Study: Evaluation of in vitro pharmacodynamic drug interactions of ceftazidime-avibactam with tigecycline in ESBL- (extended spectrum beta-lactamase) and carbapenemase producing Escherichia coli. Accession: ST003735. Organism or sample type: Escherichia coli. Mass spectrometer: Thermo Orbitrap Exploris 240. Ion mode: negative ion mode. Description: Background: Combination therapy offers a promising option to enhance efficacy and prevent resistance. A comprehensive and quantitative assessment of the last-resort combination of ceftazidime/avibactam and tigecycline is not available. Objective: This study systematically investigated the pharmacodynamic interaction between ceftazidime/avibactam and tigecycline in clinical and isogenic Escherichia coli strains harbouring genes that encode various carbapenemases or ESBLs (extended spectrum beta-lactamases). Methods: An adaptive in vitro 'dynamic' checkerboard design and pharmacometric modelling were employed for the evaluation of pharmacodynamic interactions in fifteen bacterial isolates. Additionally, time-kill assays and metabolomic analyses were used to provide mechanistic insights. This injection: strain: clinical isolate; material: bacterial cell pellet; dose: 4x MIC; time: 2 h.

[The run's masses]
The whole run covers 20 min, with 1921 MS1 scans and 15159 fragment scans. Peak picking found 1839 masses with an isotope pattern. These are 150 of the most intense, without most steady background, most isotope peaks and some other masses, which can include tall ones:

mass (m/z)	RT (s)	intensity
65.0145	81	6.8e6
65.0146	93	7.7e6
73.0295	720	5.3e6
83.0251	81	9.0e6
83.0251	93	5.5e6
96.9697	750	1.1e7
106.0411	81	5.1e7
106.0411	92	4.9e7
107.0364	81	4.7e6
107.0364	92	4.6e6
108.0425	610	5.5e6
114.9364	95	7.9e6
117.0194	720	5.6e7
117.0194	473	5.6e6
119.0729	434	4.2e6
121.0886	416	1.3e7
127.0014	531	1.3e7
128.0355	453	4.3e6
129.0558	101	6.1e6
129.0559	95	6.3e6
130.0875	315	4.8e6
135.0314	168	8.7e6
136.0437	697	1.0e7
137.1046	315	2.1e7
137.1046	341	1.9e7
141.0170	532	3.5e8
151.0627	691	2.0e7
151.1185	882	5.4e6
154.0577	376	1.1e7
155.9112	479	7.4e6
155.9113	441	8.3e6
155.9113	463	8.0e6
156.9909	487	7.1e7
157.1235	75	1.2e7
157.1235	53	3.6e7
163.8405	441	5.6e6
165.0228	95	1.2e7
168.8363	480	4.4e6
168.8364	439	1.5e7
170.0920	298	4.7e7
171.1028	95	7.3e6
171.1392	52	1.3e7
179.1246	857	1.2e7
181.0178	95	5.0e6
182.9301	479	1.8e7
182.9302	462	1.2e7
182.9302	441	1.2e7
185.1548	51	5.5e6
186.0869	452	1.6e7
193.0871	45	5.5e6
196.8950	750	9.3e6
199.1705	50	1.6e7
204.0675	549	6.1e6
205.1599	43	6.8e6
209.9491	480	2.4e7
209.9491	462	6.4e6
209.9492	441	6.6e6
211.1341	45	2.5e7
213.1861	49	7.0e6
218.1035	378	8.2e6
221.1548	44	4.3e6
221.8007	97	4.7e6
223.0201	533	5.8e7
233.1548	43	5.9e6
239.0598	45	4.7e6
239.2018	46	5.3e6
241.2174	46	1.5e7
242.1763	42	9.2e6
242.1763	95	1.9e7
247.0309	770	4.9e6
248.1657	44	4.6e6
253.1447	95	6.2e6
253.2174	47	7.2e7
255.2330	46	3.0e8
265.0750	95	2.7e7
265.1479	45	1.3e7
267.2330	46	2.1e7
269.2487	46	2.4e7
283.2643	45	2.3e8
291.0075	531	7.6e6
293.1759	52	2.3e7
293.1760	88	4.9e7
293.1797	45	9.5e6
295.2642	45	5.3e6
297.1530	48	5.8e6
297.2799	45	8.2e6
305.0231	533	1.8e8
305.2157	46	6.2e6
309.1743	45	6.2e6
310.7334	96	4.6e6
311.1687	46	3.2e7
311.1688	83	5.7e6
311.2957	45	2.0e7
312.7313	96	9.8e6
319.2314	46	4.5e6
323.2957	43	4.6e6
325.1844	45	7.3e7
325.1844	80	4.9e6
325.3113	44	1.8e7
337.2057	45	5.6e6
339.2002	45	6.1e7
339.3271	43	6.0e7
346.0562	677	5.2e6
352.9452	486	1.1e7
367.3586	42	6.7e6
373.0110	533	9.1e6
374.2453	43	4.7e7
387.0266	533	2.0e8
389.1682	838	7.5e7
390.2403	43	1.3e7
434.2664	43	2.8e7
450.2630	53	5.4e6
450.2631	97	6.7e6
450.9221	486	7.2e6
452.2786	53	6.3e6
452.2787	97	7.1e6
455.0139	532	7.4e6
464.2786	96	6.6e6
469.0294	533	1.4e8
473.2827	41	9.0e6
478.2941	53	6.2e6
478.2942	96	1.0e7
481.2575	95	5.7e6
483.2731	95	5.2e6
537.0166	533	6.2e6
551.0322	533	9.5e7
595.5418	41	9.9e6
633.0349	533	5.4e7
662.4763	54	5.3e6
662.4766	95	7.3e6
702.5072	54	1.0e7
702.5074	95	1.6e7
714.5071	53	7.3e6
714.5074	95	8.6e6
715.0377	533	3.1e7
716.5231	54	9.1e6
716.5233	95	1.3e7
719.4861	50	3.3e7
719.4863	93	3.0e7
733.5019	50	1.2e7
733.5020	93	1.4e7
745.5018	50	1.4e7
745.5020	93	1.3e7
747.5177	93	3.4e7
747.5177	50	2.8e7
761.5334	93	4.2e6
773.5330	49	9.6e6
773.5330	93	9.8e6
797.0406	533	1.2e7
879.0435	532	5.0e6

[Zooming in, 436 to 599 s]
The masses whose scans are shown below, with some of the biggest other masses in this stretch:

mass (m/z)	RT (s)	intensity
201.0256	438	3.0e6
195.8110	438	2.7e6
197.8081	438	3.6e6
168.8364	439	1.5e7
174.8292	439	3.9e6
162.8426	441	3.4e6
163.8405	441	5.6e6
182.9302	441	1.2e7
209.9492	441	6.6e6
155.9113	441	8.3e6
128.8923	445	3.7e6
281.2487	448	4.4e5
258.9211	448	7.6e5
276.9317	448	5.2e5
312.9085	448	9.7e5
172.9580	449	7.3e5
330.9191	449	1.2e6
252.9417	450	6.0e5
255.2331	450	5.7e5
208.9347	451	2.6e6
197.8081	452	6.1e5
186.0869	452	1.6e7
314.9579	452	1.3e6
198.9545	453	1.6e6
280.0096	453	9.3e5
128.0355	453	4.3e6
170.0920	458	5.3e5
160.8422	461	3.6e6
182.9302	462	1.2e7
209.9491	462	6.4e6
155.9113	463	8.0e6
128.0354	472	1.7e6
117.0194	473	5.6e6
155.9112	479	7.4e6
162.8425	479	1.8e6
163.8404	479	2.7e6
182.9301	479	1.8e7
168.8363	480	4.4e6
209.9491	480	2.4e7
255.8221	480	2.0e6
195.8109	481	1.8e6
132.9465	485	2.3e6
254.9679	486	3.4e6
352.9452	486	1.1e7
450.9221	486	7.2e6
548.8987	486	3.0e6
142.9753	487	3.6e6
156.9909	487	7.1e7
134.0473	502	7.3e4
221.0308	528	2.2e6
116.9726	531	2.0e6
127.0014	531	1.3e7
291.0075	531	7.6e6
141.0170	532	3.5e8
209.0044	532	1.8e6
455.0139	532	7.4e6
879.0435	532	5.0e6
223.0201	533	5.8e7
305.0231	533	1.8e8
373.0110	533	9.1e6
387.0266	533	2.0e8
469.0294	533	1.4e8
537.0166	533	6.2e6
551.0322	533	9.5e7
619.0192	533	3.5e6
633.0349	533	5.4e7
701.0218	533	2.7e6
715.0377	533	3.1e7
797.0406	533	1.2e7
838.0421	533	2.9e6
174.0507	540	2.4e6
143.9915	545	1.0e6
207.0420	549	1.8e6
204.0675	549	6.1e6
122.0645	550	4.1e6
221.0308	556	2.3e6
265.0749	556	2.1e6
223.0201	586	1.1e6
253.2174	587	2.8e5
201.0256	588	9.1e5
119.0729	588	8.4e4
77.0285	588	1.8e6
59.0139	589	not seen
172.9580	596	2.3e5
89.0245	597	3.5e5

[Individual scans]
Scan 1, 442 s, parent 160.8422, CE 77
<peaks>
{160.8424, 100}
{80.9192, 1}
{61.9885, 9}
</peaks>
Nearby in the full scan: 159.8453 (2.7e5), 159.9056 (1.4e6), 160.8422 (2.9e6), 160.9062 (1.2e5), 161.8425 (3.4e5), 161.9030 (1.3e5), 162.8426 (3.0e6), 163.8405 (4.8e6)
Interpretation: Likely inorganic or metal-containing ion.

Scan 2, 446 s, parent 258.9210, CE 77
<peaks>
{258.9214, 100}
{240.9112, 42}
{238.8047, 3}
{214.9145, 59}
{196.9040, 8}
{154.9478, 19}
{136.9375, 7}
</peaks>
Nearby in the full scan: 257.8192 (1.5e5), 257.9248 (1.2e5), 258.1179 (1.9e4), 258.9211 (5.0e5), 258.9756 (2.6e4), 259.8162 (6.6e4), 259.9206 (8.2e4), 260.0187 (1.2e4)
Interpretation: Likely inorganic or metal-containing ion.

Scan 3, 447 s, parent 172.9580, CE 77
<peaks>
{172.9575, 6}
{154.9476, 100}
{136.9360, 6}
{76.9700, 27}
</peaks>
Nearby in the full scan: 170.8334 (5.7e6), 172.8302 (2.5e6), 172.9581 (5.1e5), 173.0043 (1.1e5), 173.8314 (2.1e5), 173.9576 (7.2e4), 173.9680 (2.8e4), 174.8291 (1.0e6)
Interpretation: Likely inorganic or metal-containing ion. A better scan would help confirm this. The spectrum may be mixed.

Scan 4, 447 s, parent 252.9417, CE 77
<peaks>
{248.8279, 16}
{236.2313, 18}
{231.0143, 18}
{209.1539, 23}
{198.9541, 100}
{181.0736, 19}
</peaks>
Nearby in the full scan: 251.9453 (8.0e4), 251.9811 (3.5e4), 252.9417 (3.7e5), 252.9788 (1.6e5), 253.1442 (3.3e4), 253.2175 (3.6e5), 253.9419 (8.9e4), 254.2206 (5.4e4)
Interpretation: Likely inorganic or metal-containing ion. A better scan would help confirm this. The spectrum may be mixed.

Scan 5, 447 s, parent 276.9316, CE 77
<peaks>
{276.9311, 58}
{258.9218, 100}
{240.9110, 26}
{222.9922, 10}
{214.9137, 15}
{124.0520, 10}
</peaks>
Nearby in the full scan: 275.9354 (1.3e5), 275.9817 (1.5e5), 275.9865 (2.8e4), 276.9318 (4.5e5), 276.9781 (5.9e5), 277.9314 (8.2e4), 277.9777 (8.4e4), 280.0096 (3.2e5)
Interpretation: Neutral losses: H2O to 258.9218. The spectrum may be mixed.

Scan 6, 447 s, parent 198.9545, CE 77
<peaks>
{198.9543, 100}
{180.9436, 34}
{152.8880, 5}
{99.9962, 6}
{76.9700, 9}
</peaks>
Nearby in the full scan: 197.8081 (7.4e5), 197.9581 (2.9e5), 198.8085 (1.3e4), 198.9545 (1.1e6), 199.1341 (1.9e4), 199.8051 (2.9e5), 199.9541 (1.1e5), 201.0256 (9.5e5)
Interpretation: Likely inorganic or metal-containing ion.

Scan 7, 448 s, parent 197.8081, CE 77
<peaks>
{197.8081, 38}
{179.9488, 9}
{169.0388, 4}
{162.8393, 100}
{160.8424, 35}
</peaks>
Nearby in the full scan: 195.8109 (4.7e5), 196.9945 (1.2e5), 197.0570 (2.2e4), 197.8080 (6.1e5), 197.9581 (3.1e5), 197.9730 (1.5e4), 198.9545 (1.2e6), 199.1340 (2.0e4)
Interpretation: Likely inorganic or metal-containing ion.

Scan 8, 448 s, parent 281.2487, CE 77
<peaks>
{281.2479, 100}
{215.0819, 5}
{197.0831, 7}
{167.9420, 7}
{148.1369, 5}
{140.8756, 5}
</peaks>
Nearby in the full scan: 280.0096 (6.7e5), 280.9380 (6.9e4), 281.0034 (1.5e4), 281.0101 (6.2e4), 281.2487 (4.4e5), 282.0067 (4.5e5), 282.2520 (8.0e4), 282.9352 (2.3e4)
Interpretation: The ion is C18H33O2-.

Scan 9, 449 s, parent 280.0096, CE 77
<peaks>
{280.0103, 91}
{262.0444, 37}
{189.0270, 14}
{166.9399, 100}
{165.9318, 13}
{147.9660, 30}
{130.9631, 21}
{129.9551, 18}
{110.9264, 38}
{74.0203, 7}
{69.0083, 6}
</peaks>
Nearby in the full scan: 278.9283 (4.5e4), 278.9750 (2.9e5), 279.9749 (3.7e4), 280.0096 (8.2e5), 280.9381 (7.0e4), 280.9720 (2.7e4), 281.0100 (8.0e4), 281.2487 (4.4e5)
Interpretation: Likely inorganic or metal-containing ion.

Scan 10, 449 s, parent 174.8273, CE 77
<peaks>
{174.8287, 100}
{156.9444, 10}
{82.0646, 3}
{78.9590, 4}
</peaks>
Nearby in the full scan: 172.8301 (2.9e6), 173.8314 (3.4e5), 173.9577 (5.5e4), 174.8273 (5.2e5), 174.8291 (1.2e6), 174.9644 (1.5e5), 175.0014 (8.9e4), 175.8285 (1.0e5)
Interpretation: Likely inorganic or metal-containing ion. A better scan would help confirm this.

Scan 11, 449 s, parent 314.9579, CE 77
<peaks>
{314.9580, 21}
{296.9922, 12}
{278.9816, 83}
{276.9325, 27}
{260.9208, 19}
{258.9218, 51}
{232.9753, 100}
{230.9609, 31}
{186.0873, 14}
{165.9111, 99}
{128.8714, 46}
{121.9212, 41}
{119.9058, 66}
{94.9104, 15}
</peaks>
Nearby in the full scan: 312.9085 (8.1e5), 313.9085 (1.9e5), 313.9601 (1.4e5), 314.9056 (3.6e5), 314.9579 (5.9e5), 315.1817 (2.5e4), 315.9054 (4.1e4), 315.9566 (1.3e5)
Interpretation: Likely inorganic or metal-containing ion.

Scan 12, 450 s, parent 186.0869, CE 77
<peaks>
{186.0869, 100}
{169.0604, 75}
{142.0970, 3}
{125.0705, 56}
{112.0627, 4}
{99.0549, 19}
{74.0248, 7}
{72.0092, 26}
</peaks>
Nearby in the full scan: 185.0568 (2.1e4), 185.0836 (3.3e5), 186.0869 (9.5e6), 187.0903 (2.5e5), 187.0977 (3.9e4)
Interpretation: Neutral losses: NH3 to 169.0604.

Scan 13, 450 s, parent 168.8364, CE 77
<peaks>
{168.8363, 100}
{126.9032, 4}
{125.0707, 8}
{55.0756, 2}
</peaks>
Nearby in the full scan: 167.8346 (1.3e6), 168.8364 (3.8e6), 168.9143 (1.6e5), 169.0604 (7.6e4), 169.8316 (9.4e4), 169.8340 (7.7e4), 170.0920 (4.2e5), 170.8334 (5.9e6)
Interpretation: Likely inorganic or metal-containing ion. A better scan would help confirm this.

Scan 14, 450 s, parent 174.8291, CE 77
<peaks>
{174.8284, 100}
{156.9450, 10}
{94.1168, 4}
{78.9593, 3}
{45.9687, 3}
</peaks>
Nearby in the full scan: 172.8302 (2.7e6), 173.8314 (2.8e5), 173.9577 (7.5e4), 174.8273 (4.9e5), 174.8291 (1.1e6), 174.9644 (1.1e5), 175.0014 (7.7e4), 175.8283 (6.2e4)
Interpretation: Likely inorganic or metal-containing ion.

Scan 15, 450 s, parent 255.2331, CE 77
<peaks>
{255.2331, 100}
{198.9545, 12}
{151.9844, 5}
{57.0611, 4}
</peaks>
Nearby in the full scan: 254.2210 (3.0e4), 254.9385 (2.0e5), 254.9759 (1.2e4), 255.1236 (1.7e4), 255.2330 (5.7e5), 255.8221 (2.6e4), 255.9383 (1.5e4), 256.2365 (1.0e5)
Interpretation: The ion is C16H31O2-.

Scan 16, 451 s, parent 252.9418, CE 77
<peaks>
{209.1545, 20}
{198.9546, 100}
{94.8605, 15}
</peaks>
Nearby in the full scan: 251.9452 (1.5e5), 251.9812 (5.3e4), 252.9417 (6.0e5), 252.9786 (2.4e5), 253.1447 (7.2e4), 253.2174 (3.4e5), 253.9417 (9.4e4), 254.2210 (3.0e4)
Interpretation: Likely inorganic or metal-containing ion. A better scan would help confirm this. The spectrum may be mixed.

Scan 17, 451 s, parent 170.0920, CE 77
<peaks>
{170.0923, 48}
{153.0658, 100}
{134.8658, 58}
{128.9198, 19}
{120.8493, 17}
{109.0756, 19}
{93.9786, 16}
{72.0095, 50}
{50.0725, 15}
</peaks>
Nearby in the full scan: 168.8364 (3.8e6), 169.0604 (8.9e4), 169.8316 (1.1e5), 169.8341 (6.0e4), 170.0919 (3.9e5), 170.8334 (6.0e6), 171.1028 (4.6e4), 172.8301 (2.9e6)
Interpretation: Neutral losses: NH3 to 153.0658.

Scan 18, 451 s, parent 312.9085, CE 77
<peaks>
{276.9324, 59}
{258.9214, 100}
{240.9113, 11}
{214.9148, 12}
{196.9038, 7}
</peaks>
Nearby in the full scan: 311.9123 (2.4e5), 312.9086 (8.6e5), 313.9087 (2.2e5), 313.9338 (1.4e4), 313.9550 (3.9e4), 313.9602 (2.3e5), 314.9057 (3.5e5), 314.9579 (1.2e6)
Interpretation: Probably not a sample metabolite as such: silver adduct ion, AgC8H4N3O2S-.

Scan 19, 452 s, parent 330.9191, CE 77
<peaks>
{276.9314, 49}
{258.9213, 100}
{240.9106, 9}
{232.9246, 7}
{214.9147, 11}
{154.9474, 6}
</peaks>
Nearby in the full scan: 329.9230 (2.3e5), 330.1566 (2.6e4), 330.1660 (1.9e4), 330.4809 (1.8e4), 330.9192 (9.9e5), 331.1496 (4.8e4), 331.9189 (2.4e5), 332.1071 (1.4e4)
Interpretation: Likely inorganic or metal-containing ion.

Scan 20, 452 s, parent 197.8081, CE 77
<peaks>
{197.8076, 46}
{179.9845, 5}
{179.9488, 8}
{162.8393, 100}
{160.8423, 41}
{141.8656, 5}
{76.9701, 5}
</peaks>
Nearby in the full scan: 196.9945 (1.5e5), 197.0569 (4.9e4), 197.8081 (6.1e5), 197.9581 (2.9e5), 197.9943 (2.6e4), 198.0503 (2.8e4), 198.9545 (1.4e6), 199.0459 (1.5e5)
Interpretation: Likely inorganic or metal-containing ion.

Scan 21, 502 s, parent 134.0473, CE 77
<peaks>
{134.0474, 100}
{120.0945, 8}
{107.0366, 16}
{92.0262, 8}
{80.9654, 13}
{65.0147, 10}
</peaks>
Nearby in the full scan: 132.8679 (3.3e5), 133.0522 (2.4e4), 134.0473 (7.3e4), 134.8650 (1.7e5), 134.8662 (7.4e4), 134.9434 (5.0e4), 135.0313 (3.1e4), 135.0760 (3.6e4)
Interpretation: The ion is C5H4N5-.
Peak formulas, by exact mass:
  134.0474 precursor
  107.0366 C4H3N4- (HCN lost)
  92.0262 C4H2N3- (CH2N2 lost)
  65.0147 C3HN2- (C2H3N3 lost)

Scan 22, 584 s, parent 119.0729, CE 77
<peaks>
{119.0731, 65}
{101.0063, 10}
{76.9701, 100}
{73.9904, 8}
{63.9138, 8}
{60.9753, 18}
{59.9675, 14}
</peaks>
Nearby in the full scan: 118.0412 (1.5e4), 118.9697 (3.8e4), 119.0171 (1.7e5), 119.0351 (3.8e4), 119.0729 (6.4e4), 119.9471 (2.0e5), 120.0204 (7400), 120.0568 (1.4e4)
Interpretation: Likely inorganic or metal-containing ion. The spectrum may be mixed.

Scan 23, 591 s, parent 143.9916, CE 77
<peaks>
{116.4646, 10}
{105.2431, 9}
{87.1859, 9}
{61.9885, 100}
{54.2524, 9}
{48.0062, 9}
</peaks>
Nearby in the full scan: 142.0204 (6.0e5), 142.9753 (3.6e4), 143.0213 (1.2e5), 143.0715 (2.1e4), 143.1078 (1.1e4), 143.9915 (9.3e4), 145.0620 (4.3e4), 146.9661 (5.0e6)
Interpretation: Probably not a sample metabolite as such: salt cluster ion, C2H3NO5Na-. A better scan would help confirm this.

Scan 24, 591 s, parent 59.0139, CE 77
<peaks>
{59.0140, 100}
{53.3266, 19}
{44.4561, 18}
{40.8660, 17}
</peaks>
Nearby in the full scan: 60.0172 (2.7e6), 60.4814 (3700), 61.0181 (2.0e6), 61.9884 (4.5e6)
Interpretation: The ion is C2H3O2-. A better scan would help confirm this.

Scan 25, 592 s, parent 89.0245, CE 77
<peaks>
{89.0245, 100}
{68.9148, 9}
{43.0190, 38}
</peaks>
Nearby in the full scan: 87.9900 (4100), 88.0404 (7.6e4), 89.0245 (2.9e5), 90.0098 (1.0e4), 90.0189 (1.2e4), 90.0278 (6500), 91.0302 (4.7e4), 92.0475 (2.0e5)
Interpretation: The ion is C3H5O3-. A better scan would help confirm this.
Peak formulas, by exact mass:
  89.0245 precursor
  43.0190 C2H3O- (CH2O2 lost)

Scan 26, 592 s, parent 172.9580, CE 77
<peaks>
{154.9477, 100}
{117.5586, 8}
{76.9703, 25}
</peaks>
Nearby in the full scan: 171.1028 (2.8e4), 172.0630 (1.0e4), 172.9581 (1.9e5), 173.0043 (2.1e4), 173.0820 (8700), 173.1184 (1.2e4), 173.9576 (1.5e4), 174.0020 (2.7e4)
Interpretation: The ion is C2H5O5S2-. A better scan would help confirm this.
Peak formulas, by exact mass:
  154.9477 C2H3O4S2- (H2O lost)
  76.9703 CHO2S- (CH4O3S lost)

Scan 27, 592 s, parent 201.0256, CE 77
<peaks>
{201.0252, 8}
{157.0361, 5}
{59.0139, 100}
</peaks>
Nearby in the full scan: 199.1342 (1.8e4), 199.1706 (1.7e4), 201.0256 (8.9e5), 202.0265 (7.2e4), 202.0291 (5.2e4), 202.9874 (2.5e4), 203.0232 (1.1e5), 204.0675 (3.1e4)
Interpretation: Candidate ion formulas, none certain: C5H13O4S2-, score 0.20.

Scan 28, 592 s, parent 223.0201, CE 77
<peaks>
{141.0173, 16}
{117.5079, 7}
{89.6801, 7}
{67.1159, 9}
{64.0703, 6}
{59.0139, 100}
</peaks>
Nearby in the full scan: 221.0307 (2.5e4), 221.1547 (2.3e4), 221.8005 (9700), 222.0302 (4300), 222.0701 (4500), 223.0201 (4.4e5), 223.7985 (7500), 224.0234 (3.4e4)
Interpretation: Probably not a sample metabolite as such: salt cluster ion, C6H9O6Na2-. A better scan would help confirm this.

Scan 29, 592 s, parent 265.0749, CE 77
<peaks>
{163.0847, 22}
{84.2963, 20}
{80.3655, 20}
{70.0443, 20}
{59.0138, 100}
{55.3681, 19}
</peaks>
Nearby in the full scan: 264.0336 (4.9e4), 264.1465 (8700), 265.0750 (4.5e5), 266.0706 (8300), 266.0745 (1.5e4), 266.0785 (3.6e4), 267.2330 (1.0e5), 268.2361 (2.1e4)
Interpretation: Tentative composition C10H17O6S-. Much of the strong signal is not assigned to this ion.

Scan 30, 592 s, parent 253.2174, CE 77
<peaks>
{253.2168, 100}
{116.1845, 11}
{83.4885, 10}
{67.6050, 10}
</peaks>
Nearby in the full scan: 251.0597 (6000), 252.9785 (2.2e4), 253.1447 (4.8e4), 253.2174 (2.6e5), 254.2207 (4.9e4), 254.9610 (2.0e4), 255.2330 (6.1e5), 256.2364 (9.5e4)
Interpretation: The ion is C16H29O2-. A better scan would help confirm this.

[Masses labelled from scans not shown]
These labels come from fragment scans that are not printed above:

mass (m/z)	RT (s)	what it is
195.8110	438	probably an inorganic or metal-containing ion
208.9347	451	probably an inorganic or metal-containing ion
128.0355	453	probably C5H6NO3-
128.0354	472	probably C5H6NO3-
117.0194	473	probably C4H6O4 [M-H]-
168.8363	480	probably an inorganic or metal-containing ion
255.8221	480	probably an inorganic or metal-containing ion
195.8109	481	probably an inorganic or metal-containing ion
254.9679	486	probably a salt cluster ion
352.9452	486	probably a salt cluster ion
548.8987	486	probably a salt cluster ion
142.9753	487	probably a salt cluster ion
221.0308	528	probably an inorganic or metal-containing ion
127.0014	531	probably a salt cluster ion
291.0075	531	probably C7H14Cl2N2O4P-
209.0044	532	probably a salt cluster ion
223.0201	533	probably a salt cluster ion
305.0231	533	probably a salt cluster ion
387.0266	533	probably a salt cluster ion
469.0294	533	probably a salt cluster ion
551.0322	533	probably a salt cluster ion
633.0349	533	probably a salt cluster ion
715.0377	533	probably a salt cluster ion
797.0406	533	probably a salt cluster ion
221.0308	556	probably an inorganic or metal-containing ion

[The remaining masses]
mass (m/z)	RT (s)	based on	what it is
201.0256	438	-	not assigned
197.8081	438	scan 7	probably an inorganic or metal-containing ion
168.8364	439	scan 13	probably an inorganic or metal-containing ion
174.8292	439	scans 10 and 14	probably an inorganic or metal-containing ion
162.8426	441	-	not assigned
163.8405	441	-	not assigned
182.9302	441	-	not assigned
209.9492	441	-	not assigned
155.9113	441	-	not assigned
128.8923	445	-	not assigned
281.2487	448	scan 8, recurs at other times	probably C18H33O2- (perhaps background, or a peak's tail)
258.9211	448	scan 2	probably an inorganic or metal-containing ion
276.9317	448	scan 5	not assigned
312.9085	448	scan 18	probably a silver adduct ion
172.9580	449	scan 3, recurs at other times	probably an inorganic or metal-containing ion (perhaps background, or a peak's tail)
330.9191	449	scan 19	probably an inorganic or metal-containing ion
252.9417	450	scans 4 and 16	probably an inorganic or metal-containing ion
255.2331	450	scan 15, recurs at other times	probably C16H31O2- (perhaps background, or a peak's tail)
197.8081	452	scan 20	probably an inorganic or metal-containing ion
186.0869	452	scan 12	not assigned
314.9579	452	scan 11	probably an inorganic or metal-containing ion
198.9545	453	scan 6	probably an inorganic or metal-containing ion
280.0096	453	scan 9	probably an inorganic or metal-containing ion
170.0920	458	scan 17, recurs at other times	not assigned (perhaps background, or a peak's tail)
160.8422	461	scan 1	probably an inorganic or metal-containing ion
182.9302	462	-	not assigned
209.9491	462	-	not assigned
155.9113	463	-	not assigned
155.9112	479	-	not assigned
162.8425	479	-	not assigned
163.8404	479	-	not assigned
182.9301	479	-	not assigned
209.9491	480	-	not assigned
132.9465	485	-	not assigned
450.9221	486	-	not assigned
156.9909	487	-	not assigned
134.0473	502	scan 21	C5H4N5-
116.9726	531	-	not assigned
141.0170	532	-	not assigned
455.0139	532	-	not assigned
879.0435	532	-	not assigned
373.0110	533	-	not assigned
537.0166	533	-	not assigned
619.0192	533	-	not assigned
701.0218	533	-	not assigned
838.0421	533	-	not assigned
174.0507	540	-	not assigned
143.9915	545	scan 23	probably a salt cluster ion
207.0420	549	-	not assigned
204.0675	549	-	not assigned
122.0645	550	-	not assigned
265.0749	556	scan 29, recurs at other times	tentatively C10H17O6S- (the spectrum may be mixed) (perhaps background, or a peak's tail)
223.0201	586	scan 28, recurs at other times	probably a salt cluster ion (perhaps background, or a peak's tail)
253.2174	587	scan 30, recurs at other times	probably C16H29O2- (perhaps background, or a peak's tail)
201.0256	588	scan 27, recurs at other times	not assigned (perhaps background, or a peak's tail)
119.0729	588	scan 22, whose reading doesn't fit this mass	not assigned
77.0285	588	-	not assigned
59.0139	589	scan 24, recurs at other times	probably C2H3O2- (not in the survey scan, so doubtful) (perhaps background, or a peak's tail)
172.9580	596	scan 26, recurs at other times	probably C2H5O5S2- (perhaps background, or a peak's tail)
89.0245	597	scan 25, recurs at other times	probably C3H5O3- (perhaps background, or a peak's tail)